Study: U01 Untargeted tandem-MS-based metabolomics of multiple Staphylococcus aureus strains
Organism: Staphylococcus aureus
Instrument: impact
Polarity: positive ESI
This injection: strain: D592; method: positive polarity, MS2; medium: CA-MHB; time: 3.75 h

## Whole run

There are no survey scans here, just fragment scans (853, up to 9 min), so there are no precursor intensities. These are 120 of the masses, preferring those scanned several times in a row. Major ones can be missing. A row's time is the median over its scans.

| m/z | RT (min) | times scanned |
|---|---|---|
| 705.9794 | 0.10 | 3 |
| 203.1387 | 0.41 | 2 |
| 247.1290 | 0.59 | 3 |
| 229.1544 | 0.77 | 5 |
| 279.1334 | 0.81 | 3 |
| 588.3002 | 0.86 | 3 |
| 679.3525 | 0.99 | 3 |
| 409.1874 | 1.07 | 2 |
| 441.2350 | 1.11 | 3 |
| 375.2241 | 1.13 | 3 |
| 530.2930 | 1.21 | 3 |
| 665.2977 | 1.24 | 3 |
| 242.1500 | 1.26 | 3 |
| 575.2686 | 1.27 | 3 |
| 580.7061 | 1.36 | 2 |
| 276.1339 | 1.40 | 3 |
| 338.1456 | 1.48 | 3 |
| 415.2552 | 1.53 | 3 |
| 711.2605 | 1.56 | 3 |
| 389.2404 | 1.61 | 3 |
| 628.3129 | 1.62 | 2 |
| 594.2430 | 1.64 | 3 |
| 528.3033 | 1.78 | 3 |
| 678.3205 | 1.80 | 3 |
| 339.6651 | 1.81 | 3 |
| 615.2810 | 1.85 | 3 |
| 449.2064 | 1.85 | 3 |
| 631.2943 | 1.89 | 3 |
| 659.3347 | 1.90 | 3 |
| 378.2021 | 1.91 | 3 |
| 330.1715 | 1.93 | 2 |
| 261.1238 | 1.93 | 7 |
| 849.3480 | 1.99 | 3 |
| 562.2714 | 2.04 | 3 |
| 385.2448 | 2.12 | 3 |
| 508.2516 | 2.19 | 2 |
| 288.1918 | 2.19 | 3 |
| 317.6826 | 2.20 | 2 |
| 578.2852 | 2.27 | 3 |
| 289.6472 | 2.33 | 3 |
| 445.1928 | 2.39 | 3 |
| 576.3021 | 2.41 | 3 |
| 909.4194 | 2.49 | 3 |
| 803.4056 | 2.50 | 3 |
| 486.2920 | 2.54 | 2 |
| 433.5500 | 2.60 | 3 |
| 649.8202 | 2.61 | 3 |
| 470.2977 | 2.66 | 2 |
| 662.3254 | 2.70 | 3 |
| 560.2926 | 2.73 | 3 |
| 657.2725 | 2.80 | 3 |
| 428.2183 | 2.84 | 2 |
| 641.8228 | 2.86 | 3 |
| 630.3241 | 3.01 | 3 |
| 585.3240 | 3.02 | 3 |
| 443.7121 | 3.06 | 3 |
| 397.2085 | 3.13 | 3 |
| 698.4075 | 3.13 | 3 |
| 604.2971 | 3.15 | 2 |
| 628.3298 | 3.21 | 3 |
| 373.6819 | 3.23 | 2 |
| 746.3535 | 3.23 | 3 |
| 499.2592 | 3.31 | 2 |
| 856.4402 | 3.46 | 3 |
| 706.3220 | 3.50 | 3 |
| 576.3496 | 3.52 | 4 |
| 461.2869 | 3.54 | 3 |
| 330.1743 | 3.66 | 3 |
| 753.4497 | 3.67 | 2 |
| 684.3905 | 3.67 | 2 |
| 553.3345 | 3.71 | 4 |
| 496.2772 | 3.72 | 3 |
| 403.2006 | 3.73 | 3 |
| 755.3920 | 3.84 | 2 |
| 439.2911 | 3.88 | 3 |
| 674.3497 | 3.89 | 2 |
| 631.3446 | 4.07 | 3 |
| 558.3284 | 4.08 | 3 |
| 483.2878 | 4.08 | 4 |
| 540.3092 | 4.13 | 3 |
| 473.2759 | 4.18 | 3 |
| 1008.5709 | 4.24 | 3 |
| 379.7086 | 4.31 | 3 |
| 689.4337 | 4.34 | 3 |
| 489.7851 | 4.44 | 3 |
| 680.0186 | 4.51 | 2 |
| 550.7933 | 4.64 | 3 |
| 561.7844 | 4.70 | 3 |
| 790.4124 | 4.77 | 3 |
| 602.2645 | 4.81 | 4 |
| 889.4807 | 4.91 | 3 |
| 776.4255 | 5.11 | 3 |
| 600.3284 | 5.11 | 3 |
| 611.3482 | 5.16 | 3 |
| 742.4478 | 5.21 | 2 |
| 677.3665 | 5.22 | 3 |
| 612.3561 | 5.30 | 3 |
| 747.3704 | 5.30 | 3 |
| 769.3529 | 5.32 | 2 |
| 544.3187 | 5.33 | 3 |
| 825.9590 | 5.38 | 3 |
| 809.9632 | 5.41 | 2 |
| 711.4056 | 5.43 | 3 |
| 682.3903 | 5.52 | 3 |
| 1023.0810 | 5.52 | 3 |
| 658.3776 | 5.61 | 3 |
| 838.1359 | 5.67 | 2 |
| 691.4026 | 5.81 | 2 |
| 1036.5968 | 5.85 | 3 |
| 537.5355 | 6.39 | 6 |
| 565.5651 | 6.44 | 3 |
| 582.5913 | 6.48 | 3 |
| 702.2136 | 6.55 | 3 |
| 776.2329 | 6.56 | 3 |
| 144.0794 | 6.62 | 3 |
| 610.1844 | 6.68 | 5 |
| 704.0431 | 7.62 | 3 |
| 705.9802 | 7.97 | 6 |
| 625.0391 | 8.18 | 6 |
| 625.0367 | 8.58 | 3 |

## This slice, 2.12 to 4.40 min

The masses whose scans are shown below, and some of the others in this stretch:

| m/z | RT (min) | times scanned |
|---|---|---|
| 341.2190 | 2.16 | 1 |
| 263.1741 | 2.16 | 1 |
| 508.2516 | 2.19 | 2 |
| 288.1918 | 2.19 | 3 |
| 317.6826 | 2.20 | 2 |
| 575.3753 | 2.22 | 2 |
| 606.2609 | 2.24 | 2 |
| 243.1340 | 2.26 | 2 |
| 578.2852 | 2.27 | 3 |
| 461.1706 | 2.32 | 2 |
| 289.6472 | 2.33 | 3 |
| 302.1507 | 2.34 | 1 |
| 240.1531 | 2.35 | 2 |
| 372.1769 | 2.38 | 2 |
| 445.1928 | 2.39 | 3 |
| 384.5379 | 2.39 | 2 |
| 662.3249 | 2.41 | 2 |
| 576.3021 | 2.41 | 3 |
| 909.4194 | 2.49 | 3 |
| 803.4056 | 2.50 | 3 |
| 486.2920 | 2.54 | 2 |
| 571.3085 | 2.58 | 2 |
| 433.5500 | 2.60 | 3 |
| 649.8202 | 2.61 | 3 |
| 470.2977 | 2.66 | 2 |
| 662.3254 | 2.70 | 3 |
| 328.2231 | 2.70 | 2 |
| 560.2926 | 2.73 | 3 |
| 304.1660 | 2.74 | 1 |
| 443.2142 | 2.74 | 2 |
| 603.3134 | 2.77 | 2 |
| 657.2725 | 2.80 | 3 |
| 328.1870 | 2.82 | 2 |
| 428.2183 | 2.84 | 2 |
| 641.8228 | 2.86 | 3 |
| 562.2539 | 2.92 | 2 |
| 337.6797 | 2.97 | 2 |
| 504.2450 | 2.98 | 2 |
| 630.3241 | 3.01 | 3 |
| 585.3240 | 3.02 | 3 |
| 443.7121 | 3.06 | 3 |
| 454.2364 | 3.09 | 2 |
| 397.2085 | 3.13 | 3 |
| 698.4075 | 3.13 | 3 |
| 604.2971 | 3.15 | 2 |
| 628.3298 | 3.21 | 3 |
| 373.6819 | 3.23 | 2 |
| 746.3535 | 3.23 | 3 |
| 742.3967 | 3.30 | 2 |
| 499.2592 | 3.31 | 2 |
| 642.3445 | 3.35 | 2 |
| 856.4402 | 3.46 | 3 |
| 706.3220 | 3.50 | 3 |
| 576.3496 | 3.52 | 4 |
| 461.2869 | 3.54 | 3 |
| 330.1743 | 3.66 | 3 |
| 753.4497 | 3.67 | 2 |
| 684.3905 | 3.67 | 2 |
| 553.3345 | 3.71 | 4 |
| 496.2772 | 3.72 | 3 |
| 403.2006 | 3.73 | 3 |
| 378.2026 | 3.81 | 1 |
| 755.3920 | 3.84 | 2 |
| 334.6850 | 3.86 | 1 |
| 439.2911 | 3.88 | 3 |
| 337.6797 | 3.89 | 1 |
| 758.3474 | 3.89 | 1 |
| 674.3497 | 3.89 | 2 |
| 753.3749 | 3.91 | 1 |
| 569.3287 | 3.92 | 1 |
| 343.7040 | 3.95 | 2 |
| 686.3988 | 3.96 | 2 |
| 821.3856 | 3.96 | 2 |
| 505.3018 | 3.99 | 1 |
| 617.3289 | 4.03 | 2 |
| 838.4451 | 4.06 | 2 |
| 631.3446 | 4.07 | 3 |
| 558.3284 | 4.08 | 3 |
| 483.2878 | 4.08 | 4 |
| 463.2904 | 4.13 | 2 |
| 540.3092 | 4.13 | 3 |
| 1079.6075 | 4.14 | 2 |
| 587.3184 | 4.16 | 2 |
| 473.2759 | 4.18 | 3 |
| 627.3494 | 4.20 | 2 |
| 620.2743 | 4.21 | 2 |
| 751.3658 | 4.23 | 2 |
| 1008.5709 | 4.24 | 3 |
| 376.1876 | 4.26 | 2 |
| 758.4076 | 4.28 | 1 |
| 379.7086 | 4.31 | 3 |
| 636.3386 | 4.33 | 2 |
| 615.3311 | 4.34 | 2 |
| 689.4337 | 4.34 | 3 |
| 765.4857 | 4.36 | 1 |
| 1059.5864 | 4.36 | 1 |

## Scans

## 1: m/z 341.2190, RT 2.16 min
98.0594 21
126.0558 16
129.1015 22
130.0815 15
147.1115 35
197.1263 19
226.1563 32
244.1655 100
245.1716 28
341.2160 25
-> Tentatively prolylprolyllysine, NCCCCC(NC(=O)C1CCCN1C(=O)C1CCCN1)C(=O)O or a related isomer (C16H28N4O4, [M+H]+). Estimated probability 0.52.
Peak assignments: 98.0594 = C5H8NO+ | 129.1015 = C6H13N2O+ | 147.1115 = C6H15N2O2+ | 197.1263 = C10H17N2O2+ | 341.2160 = C16H29N4O4+ precursor

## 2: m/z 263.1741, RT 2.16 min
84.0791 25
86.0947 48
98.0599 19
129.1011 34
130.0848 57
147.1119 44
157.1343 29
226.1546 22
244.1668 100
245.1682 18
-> Fragments with one fitting formula: 86.0947 C5H12N+, 84.0791 C5H10N+. Often a marker: 86.0947 (leucine or isoleucine immonium), 84.0791 (lysine or pipecolate immonium); isomers are possible. No formula scored well. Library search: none.

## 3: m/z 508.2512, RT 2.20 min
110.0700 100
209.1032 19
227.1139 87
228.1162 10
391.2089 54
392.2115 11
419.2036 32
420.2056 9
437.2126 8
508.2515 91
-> Ion C22H34N7O7+, likely [M+H]+ of C22H33N7O7; structure open. Estimated probability 0.88.
Peak assignments: 110.0700 = C5H8N3+ | 437.2126 = C19H29N6O6+ | 508.2515 = C22H34N7O7+ precursor
Structure candidates for C22H33N7O7 [M+H]+, most likely first: CC(C)CC(NC(=O)CNC(=O)C1CCC(=O)N1)C(=O)NC(Cc1cnc[nH]1)C(=O)NC(C)C(=O)O (in silico), p=12% | CCC(C)C(NC(=O)CNC(=O)C1CCC(=O)N1)C(=O)NC(Cc1cnc[nH]1)C(=O)NC(C)C(=O)O (in silico), p=7% | something else, p=81%

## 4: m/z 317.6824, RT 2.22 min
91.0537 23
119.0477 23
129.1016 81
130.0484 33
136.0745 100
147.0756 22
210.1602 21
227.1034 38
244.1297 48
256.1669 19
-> Fragments with one fitting formula: 91.0537 C7H7+. Often a marker: 91.0537 (benzyl or tropylium); isomers are possible. No formula scored well. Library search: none.

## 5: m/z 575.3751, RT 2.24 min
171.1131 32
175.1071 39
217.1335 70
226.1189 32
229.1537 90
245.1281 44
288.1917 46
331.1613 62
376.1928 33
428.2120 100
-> Ion formula probably C26H51N6O8+. Estimated probability 0.82.
Peak assignments: 175.1071 = C7H15N2O3+ | 217.1335 = C13H17N2O+ | 229.1537 = C11H21N2O3+ | 245.1281 = C14H17N2O2+ | 331.1613 = C13H23N4O6+ | 376.1928 = C17H30NO8+

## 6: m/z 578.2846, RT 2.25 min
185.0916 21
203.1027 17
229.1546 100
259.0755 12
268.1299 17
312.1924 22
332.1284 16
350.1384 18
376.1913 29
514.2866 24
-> Ion C24H44N5O9S+, likely [M+H]+ of C24H43N5O9S; structure open. Estimated probability 0.87.
Peak assignments: 185.0916 = C8H13N2O3+ | 203.1027 = C8H15N2O4+ | 229.1546 = C11H21N2O3+ | 350.1384 = C13H24N3O6S+

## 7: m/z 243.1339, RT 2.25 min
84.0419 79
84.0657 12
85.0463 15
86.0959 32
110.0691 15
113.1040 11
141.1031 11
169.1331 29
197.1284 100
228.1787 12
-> Ion C11H19N2O4+, likely [M+H]+ of C11H18N2O4; structure open. Estimated probability 0.90. Likely class: Carboxylic acids and derivatives.
Peak assignments: 86.0959 = C5H12N+ | 169.1331 = C9H17N2O+ | 197.1284 = C10H17N2O2+
Structure candidates for C11H18N2O4 [M+H]+, most likely first: Pyroglutamylleucine, CC(C)CC(NC(=O)C1CCC(=O)N1)C(=O)O, p=21% | PyroglutamylIsoleucine, CCC(C)C(NC(=O)C1CCC(=O)N1)C(=O)O, p=4% | something else, p=75%

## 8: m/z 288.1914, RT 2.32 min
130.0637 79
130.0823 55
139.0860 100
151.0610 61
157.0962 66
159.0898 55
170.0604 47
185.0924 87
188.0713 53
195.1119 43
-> Ion C13H26N3O4+, likely [M+H]+ of C13H25N3O4; structure open. A better scan would help confirm this. Estimated probability 0.83.
Peak assignments: 130.0637 = C9H8N+ | 139.0860 = C7H11N2O+ | 157.0962 = C7H13N2O2+ | 159.0898 = C10H11N2+ | 195.1119 = C10H15N2O2+
Structure candidates for C13H25N3O4 [M+H]+, most likely first: Leu-Gly-Val, CC(C)CC(N)C(=O)NCC(=O)NC(C(=O)O)C(C)C, p=16% | Ile-Gly-Val, CCC(C)C(N)C(=O)NCC(=O)NC(C(=O)O)C(C)C, p=6% | Gly-Ile-Val, CCC(C)C(NC(=O)CN)C(=O)NC(C(=O)O)C(C)C, p=6% | Gly-Leu-Val, CC(C)CC(NC(=O)CN)C(=O)NC(C(=O)O)C(C)C, p=4% | something else, p=68%

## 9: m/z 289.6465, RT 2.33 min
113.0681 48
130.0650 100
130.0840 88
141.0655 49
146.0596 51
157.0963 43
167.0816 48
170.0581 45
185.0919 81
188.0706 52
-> No formula scored well. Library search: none.

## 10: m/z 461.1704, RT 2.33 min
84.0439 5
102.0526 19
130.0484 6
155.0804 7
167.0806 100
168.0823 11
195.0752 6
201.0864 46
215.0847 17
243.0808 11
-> Ion formula probably C18H29N4O8S+. Estimated probability 0.85.
Peak assignments: 84.0439 = C4H6NO+ | 130.0484 = C5H8NO3+ | 155.0804 = C7H11N2O2+ | 167.0806 = C8H11N2O2+ | 195.0752 = C9H11N2O3+ | 201.0864 = C8H13N2O4+

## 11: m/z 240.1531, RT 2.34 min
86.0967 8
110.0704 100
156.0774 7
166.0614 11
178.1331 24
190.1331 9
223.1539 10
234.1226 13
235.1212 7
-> Fragments with one fitting formula: 86.0967 C5H12N+. Formula candidates: C12H22N3S+ 0.12. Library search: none.

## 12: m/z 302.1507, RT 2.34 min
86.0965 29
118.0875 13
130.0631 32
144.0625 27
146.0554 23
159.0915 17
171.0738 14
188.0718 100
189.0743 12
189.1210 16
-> Ion formula probably C16H20N3O3+. A better scan would help confirm this.

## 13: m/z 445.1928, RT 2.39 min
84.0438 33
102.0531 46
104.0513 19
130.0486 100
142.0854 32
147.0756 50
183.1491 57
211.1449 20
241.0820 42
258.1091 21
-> Fragments with one fitting formula: 102.0531 C4H8NO2+, 84.0438 C4H6NO+. Often a marker: 84.0438 (glutamate or glutamine fragment); isomers are possible. No formula scored well. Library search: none.

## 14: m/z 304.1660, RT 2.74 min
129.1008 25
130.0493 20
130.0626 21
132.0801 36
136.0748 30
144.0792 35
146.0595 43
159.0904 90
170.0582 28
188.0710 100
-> Ion formula probably C16H22N3O3+. Estimated probability 0.65.
Peak assignments: 129.1008 = C6H13N2O+ | 130.0493 = C5H8NO3+ | 132.0801 = C9H10N+ | 136.0748 = C8H10NO+ | 144.0792 = C10H10N+ | 146.0595 = C9H8NO+ | 159.0904 = C10H11N2+ | 170.0582 = C11H8NO+

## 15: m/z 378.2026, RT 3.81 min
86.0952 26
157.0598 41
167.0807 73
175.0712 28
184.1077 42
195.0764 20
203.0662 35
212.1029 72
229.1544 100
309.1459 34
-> Probably not a sample metabolite as such: magnesium adduct ion, MgC18H30N2O5+. Estimated probability 0.60.

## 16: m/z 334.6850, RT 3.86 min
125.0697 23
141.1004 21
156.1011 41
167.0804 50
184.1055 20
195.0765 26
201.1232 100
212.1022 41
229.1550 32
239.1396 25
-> No formula scored well. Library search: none.

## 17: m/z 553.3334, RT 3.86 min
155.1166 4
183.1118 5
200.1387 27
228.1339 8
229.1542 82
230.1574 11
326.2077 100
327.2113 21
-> Tentatively CCC(C)C(NC(=O)C(N)CC(N)=O)C(=O)N1CCCC1C(=O)N1CCCC1C(=O)NC(CC(C)C)C(=O)O or a related isomer (C26H44N6O7, [M+H]+). Estimated probability 0.52.
Peak assignments: 155.1166 = C8H15N2O+ | 183.1118 = C9H15N2O2+ | 200.1387 = C9H18N3O2+ | 229.1542 = C11H21N2O3+

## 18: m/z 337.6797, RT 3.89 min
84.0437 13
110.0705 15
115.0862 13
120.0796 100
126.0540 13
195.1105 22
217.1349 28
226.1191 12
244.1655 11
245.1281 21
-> Fragments with one fitting formula: 115.0862 C5H11N2O+, 84.0437 C4H6NO+. No formula scored well. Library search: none.

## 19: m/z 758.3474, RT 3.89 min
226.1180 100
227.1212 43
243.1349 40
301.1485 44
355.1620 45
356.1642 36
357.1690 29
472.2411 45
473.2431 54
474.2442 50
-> Ion C34H48N9O11+, likely [M+H]+ of C34H47N9O11; structure open. A better scan would help confirm this. Estimated probability 0.73.
Peak assignments: 226.1180 = C10H16N3O3+

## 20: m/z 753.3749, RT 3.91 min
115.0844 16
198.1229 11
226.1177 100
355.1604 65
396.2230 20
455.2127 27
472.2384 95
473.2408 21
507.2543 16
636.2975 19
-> Ion C33H53N8O12+, likely [M+H]+ of C33H52N8O12; structure open. Estimated probability 0.80.
Peak assignments: 198.1229 = C9H16N3O2+ | 226.1177 = C10H16N3O3+

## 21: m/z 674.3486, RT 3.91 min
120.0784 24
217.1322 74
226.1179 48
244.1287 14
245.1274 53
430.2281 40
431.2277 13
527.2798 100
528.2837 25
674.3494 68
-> [M+H]+ of C32H47N7O9; probably CC(C)C(NC(=O)C(CO)NC(=O)C(CCC(N)=O)NC(=O)C1CCCN1C(=O)C1CCCN1C(=O)C(N)Cc1ccccc1)C(=O)O or a near isomer. Estimated probability 0.73. Likely class: Polypeptides.
Peak assignments: 217.1322 = C13H17N2O+ | 226.1179 = C10H16N3O3+ | 245.1274 = C14H17N2O2+ | 674.3494 = C32H48N7O9+ precursor

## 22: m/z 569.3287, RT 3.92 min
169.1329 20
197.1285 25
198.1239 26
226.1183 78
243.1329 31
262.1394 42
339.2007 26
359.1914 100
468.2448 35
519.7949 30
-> No formula scored well. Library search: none.

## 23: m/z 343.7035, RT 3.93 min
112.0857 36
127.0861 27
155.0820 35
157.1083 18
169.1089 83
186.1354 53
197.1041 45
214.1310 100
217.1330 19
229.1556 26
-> No formula scored well. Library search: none.

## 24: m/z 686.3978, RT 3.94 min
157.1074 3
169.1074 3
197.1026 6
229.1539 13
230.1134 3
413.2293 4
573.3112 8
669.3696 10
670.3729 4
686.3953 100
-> Tentatively CCC(C)C(NC(=O)C1CCCN1C(=O)C(Cc1ccccc1)NC(=O)C1CCCN1C(=O)CNC(=O)C(N)CCCNC(=N)N)C(=O)O or a related isomer (C33H51N9O7, [M+H]+). Estimated probability 0.64.
Peak assignments: 157.1074 = C6H13N4O+ | 169.1074 = C7H13N4O+ | 197.1026 = C8H13N4O2+ | 229.1539 = C11H21N2O3+ | 669.3696 = C33H49N8O7+

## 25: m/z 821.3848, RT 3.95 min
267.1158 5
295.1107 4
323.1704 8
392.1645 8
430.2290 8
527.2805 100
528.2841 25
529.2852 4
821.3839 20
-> Ion C37H57N8O11S+, likely [M+H]+ of C37H56N8O11S; structure open. Estimated probability 0.78.
Structure candidates for C37H56N8O11S [M+H]+, most likely first: CC(C)C(NC(=O)C(CO)NC(=O)C(CCC(N)=O)NC(=O)C1CCCN1C(=O)C1CCCN1C(=O)C(Cc1ccccc1)NC(=O)C(N)CCS(C)=O)C(=O)O (in silico), p=14% | something else, p=86%

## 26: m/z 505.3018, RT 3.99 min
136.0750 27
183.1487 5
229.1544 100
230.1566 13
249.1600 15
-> Tentatively CCC(C)C(NC(=O)C1CCCN1C(=O)C(NC(=O)C(N)Cc1ccc(O)cc1)C(C)CC)C(=O)O or a related isomer (C26H40N4O6, [M+H]+). Estimated probability 0.53.
Peak assignments: 136.0750 = C8H10NO+ | 183.1487 = C10H19N2O+ | 229.1544 = C11H21N2O3+
Structure candidates for C26H40N4O6 [M+H]+, most likely first: CCC(C)C(NC(=O)C1CCCN1C(=O)C(NC(=O)C(N)Cc1ccc(O)cc1)C(C)CC)C(=O)O, p=38% | CCC(C)C(NC(=O)C1CCCN1C(=O)C(CC(C)C)NC(=O)C(N)Cc1ccc(O)cc1)C(=O)O (in silico), p=3% | CCC(C)C(NC(=O)C(N)Cc1ccc(O)cc1)C(=O)N1CCCC1C(=O)NC(CC(C)C)C(=O)O (in silico), p=3% | something else, p=56%

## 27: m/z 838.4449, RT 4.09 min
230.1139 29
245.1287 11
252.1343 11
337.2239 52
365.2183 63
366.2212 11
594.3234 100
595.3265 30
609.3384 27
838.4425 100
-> Tentatively CCC(C)C(NC(=O)C1CCCN1C(=O)CNC(=O)C1CCCN1C(=O)C(Cc1ccccc1)NC(=O)C1CCCN1)C(=O)N1CCCC1C(=O)NC(CC(N)=O)C(=O)O or a related isomer (C41H59N9O10, [M+H]+). Estimated probability 0.52.

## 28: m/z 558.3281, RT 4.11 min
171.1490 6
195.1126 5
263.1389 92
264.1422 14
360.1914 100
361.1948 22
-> [M+H]+ of C29H43N5O6; probably CC(C)C(N)C(=O)NC(C(=O)N1CCCC1C(=O)N1CCCC1C(=O)NC(Cc1ccccc1)C(=O)O)C(C)C or a near isomer. Estimated probability 0.79. Likely class: Polypeptides.
Peak assignments: 171.1490 = C9H19N2O+ | 195.1126 = C10H15N2O2+ | 360.1914 = C19H26N3O4+

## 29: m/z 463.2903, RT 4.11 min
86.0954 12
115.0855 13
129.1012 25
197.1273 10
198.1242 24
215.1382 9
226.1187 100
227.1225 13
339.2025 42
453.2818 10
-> Fragments with one fitting formula: 115.0855 C5H11N2O+, 86.0954 C5H12N+. No formula scored well. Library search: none.

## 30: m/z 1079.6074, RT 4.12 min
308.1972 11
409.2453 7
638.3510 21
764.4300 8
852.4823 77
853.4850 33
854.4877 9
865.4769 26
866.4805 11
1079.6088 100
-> Tentatively CCC(C)C(NC(=O)C(N)CC(N)=O)C(=O)N1CCCC1C(=O)N1CCCC1C(=O)NC(CC(C)C)C(=O)NC(C(=O)NC(CCC(N)=O)C(=O)NC(C(=O)N1CCCC1C(=O)NC(C(=O)O)C(C)C)C(C)O)C(C)O or a related isomer (C49H82N12O15, [M+H]+). Estimated probability 0.51.
Structure candidates for C49H82N12O15 [M+H]+, most likely first: CCC(C)C(NC(=O)C(N)CC(N)=O)C(=O)N1CCCC1C(=O)N1CCCC1C(=O)NC(CC(C)C)C(=O)NC(C(=O)NC(CCC(N)=O)C(=O)NC(C(=O)N1CCCC1C(=O)NC(C(=O)O)C(C)C)C(C)O)C(C)O, p=34% | CC(C)CC(NC(=O)C1CCCN1C(=O)C1CCCN1C(=O)C(CC(C)C)NC(=O)C(N)CC(N)=O)C(=O)NC(C(=O)NC(CCC(N)=O)C(=O)NC(C(=O)N1CCCC1C(=O)NC(C(=O)O)C(C)C)C(C)O)C(C)O (in silico), p=3% | something else, p=63%

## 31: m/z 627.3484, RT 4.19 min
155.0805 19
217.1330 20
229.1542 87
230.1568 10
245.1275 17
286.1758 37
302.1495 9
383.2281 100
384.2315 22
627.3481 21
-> [M+H]+ of C32H46N6O7; probably Isoleucine, L-prolyl-phenylalanyl-prolylglycyl-prolyl-, CCC(C)C(NC(=O)C1CCCN1C(=O)CNC(=O)C1CCCN1C(=O)C(Cc1ccccc1)NC(=O)C1CCCN1)C(=O)O or a near isomer. Estimated probability 0.71.
Peak assignments: 155.0805 = C7H11N2O2+ | 217.1330 = C13H17N2O+ | 229.1542 = C11H21N2O3+ | 245.1275 = C14H17N2O2+ | 627.3481 = C32H47N6O7+ precursor

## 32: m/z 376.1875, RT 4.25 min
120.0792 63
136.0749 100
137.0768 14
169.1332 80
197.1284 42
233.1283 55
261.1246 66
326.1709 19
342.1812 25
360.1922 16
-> Formula candidates: C19H26N3O5+ 0.14. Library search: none.

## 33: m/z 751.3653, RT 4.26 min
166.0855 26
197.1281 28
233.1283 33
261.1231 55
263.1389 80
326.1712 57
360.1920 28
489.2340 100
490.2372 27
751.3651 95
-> [M+H]+ of C38H50N6O10; probably CC(C)C(NC(=O)C1CCCN1C(=O)C(N)Cc1ccc(O)cc1)C(=O)NC(CCC(=O)O)C(=O)N1CCCC1C(=O)NC(Cc1ccccc1)C(=O)O or a near isomer. Estimated probability 0.78.
Peak assignments: 166.0855 = C9H12NO2+ | 197.1281 = C10H17N2O2+ | 233.1283 = C13H17N2O2+ | 261.1231 = C14H17N2O3+ | 751.3651 = C38H51N6O10+ precursor

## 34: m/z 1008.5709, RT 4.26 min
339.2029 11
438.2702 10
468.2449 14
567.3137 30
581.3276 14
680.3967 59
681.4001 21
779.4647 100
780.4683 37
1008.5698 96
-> Tentatively CCC(C)C(NC(=O)C(CCC(=O)O)NC(=O)C(CC(C)C)NC(=O)C(CCC(N)=O)NC(=O)C1CCCN1C(=O)C(N)C(C)C)C(=O)NC(C(=O)N1CCCC1C(=O)NC(CC(N)=O)C(=O)O)C(C)C or a related isomer (C46H77N11O14, [M+H]+). Estimated probability 0.64.

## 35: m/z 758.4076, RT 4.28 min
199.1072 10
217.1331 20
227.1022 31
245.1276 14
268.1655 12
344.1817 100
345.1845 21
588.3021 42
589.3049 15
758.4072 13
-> Ion C37H56N7O10+, likely [M+H]+ of C37H55N7O10; structure open. Estimated probability 0.88.
Peak assignments: 199.1072 = C9H15N2O3+ | 217.1331 = C13H17N2O+ | 245.1276 = C14H17N2O2+ | 758.4072 = C37H56N7O10+ precursor
Structure candidates for C37H55N7O10 [M+H]+, most likely first: CC(NC(=O)C(N)C(C)C)C(=O)N1CCCC1C(=O)NC(Cc1ccccc1)C(=O)N1CCCC1C(=O)NC(CCC(=O)O)C(=O)NC(C(=O)O)C(C)C (in silico), p=22% | something else, p=78%

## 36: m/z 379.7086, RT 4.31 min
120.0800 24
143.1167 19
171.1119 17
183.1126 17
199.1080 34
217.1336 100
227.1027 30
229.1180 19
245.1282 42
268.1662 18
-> Fragments with one fitting formula: 120.0800 C8H10N+. Often a marker: 120.0800 (phenylalanine immonium); isomers are possible. No formula scored well. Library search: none.

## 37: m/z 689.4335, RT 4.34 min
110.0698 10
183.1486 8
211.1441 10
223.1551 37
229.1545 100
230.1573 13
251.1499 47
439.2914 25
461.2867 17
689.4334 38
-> Tentatively CC(C)CC(NC(=O)C1CCCN1C(=O)C(CC(C)C)NC(=O)C1CCCN1C(=O)C(CC(C)C)NC(=O)C(N)Cc1cnc[nH]1)C(=O)O or a related isomer (C34H56N8O7, [M+H]+). Estimated probability 0.51.
Peak assignments: 110.0698 = C5H8N3+ | 183.1486 = C10H19N2O+ | 211.1441 = C11H19N2O2+ | 229.1545 = C11H21N2O3+ | 689.4334 = C34H57N8O7+ precursor
Structure candidates for C34H56N8O7 [M+H]+, most likely first: CC(C)CC(NC(=O)C1CCCN1C(=O)C(CC(C)C)NC(=O)C1CCCN1C(=O)C(CC(C)C)NC(=O)C(N)Cc1cnc[nH]1)C(=O)O, p=31% | CC(C)CC(N)C(=O)NC(Cc1cnc[nH]1)C(=O)NC(CC(C)C)C(=O)N1CCCC1C(=O)NC(CC(C)C)C(=O)N1CCCC1C(=O)O, p=4% | something else, p=65%

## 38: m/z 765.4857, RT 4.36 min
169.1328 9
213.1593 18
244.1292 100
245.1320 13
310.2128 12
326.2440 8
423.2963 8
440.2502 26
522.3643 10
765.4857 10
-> Ion C37H65N8O9+, likely [M+H]+ of C37H64N8O9; structure open. Estimated probability 0.76.
Peak assignments: 169.1328 = C9H17N2O+ | 213.1593 = C11H21N2O2+ | 765.4857 = C37H65N8O9+ precursor

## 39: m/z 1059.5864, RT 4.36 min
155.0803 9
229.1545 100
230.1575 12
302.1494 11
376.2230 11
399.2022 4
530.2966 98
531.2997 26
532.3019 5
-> The ion is C54H79N10O12+.

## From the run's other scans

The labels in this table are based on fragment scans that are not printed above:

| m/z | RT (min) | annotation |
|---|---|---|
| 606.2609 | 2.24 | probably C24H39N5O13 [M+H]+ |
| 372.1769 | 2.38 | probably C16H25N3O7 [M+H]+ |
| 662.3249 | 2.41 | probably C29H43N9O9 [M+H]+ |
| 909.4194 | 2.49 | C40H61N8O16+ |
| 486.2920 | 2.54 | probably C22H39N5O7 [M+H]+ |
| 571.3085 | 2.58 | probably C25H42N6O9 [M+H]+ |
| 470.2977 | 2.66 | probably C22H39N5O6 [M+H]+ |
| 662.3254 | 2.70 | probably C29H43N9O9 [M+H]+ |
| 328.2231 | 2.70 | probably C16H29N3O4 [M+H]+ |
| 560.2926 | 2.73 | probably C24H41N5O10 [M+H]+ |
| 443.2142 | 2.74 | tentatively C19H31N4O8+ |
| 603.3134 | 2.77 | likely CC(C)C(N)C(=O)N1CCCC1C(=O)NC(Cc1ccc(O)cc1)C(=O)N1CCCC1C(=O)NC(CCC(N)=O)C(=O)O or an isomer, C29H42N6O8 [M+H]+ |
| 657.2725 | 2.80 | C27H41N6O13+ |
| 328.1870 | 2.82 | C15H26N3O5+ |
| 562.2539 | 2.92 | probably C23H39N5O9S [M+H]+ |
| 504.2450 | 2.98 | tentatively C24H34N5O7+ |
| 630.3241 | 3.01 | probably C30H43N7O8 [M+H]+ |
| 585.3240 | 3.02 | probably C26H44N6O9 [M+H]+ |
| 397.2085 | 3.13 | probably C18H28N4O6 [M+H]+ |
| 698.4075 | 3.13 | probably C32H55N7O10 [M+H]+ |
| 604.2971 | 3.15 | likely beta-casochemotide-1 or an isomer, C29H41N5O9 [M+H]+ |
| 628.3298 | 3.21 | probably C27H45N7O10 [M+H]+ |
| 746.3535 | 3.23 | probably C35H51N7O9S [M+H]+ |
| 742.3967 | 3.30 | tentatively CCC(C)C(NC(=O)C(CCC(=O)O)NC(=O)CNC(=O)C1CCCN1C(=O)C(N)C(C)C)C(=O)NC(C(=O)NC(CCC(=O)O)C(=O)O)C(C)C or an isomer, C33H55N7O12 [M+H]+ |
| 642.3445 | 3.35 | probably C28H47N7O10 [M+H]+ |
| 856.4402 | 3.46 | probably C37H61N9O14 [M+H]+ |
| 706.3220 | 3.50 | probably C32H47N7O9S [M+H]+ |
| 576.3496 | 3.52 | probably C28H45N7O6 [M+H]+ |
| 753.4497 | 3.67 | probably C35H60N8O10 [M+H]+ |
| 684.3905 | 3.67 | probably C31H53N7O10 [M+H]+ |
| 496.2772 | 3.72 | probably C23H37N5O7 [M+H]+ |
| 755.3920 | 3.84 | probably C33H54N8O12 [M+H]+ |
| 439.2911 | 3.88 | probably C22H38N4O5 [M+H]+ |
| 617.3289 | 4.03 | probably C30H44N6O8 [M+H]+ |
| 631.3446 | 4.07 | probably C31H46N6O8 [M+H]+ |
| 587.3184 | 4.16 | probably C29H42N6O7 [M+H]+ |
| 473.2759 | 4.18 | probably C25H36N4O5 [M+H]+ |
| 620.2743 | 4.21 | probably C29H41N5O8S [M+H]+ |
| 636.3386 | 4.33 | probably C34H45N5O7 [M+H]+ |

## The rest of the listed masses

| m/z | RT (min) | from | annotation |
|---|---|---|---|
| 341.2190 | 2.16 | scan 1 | tentatively prolylprolyllysine or an isomer, C16H28N4O4 [M+H]+ |
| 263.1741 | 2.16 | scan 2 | unlabelled |
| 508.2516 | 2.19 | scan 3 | probably C22H33N7O7 [M+H]+ |
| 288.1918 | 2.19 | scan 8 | probably C13H25N3O4 [M+H]+ |
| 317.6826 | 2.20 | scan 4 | unlabelled |
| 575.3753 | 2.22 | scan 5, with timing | probably [2M+H]+ of the molecule that gives 288.1918 (C13H25N3O4) |
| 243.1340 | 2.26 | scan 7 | probably C11H18N2O4 [M+H]+ |
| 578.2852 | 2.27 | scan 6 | probably C24H43N5O9S [M+H]+ |
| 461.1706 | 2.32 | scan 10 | tentatively C18H29N4O8S+ |
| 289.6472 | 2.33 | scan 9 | unlabelled |
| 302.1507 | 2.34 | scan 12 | tentatively C16H20N3O3+ |
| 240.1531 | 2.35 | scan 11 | unlabelled |
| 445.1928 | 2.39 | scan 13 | unlabelled |
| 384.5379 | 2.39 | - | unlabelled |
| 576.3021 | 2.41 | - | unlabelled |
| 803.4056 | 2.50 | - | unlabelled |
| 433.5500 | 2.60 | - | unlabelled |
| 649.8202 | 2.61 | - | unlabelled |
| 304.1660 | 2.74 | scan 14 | tentatively C16H22N3O3+ |
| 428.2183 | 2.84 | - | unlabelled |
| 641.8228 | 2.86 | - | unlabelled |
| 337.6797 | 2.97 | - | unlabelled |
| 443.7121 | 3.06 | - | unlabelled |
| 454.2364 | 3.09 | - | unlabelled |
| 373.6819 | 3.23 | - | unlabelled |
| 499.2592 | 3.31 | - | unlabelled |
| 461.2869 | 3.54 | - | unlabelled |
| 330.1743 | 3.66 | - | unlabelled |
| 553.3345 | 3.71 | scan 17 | tentatively CCC(C)C(NC(=O)C(N)CC(N)=O)C(=O)N1CCCC1C(=O)N1CCCC1C(=O)NC(CC(C)C)C(=O)O or an isomer, C26H44N6O7 [M+H]+ |
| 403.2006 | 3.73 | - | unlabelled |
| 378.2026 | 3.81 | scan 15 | probably a magnesium adduct ion |
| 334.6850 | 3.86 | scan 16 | unlabelled |
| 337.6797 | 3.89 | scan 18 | unlabelled |
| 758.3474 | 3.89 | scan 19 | probably C34H47N9O11 [M+H]+ |
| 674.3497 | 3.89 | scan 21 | likely CC(C)C(NC(=O)C(CO)NC(=O)C(CCC(N)=O)NC(=O)C1CCCN1C(=O)C1CCCN1C(=O)C(N)Cc1ccccc1)C(=O)O or an isomer, C32H47N7O9 [M+H]+ |
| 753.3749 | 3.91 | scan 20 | probably C33H52N8O12 [M+H]+ |
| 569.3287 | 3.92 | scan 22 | unlabelled |
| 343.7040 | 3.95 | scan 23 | unlabelled |
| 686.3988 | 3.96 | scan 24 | tentatively CCC(C)C(NC(=O)C1CCCN1C(=O)C(Cc1ccccc1)NC(=O)C1CCCN1C(=O)CNC(=O)C(N)CCCNC(=N)N)C(=O)O or an isomer, C33H51N9O7 [M+H]+ |
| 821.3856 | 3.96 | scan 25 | probably C37H56N8O11S [M+H]+ |
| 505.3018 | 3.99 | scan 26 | tentatively CCC(C)C(NC(=O)C1CCCN1C(=O)C(NC(=O)C(N)Cc1ccc(O)cc1)C(C)CC)C(=O)O or an isomer, C26H40N4O6 [M+H]+ |
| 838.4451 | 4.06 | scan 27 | tentatively CCC(C)C(NC(=O)C1CCCN1C(=O)CNC(=O)C1CCCN1C(=O)C(Cc1ccccc1)NC(=O)C1CCCN1)C(=O)N1CCCC1C(=O)NC(CC(N)=O)C(=O)O or an isomer, C41H59N9O10 [M+H]+ |
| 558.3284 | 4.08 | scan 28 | likely CC(C)C(N)C(=O)NC(C(=O)N1CCCC1C(=O)N1CCCC1C(=O)NC(Cc1ccccc1)C(=O)O)C(C)C or an isomer, C29H43N5O6 [M+H]+ |
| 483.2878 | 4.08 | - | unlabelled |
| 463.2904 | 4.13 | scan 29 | unlabelled |
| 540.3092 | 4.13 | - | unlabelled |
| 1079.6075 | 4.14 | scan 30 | tentatively CCC(C)C(NC(=O)C(N)CC(N)=O)C(=O)N1CCCC1C(=O)N1CCCC1C(=O)NC(CC(C)C)C(=O)NC(C(=O)NC(CCC(N)=O)C(=O)NC(C(=O)N1CCCC1C(=O)NC(C(=O)O)C(C)C)C(C)O)C(C)O or an isomer, C49H82N12O15 [M+H]+ |
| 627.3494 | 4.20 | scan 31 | likely Isoleucine, L-prolyl-phenylalanyl-prolylglycyl-prolyl- or an isomer, C32H46N6O7 [M+H]+ |
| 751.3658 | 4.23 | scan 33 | likely CC(C)C(NC(=O)C1CCCN1C(=O)C(N)Cc1ccc(O)cc1)C(=O)NC(CCC(=O)O)C(=O)N1CCCC1C(=O)NC(Cc1ccccc1)C(=O)O or an isomer, C38H50N6O10 [M+H]+ |
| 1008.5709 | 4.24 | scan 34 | tentatively CCC(C)C(NC(=O)C(CCC(=O)O)NC(=O)C(CC(C)C)NC(=O)C(CCC(N)=O)NC(=O)C1CCCN1C(=O)C(N)C(C)C)C(=O)NC(C(=O)N1CCCC1C(=O)NC(CC(N)=O)C(=O)O)C(C)C or an isomer, C46H77N11O14 [M+H]+ |
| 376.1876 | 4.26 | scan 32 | unlabelled |
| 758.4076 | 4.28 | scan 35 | probably C37H55N7O10 [M+H]+ |
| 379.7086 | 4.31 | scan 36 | unlabelled |
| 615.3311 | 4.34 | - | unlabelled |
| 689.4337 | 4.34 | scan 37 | tentatively CC(C)CC(NC(=O)C1CCCN1C(=O)C(CC(C)C)NC(=O)C1CCCN1C(=O)C(CC(C)C)NC(=O)C(N)Cc1cnc[nH]1)C(=O)O or an isomer, C34H56N8O7 [M+H]+ |
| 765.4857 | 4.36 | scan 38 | probably C37H64N8O9 [M+H]+ |
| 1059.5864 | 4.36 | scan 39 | probably C54H79N10O12+ |

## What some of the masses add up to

- At 2.19 min, 2 masses probably come from one molecule, C13H25N3O4: 288.1918 [M+H]+ and 575.3753 [2M+H]+.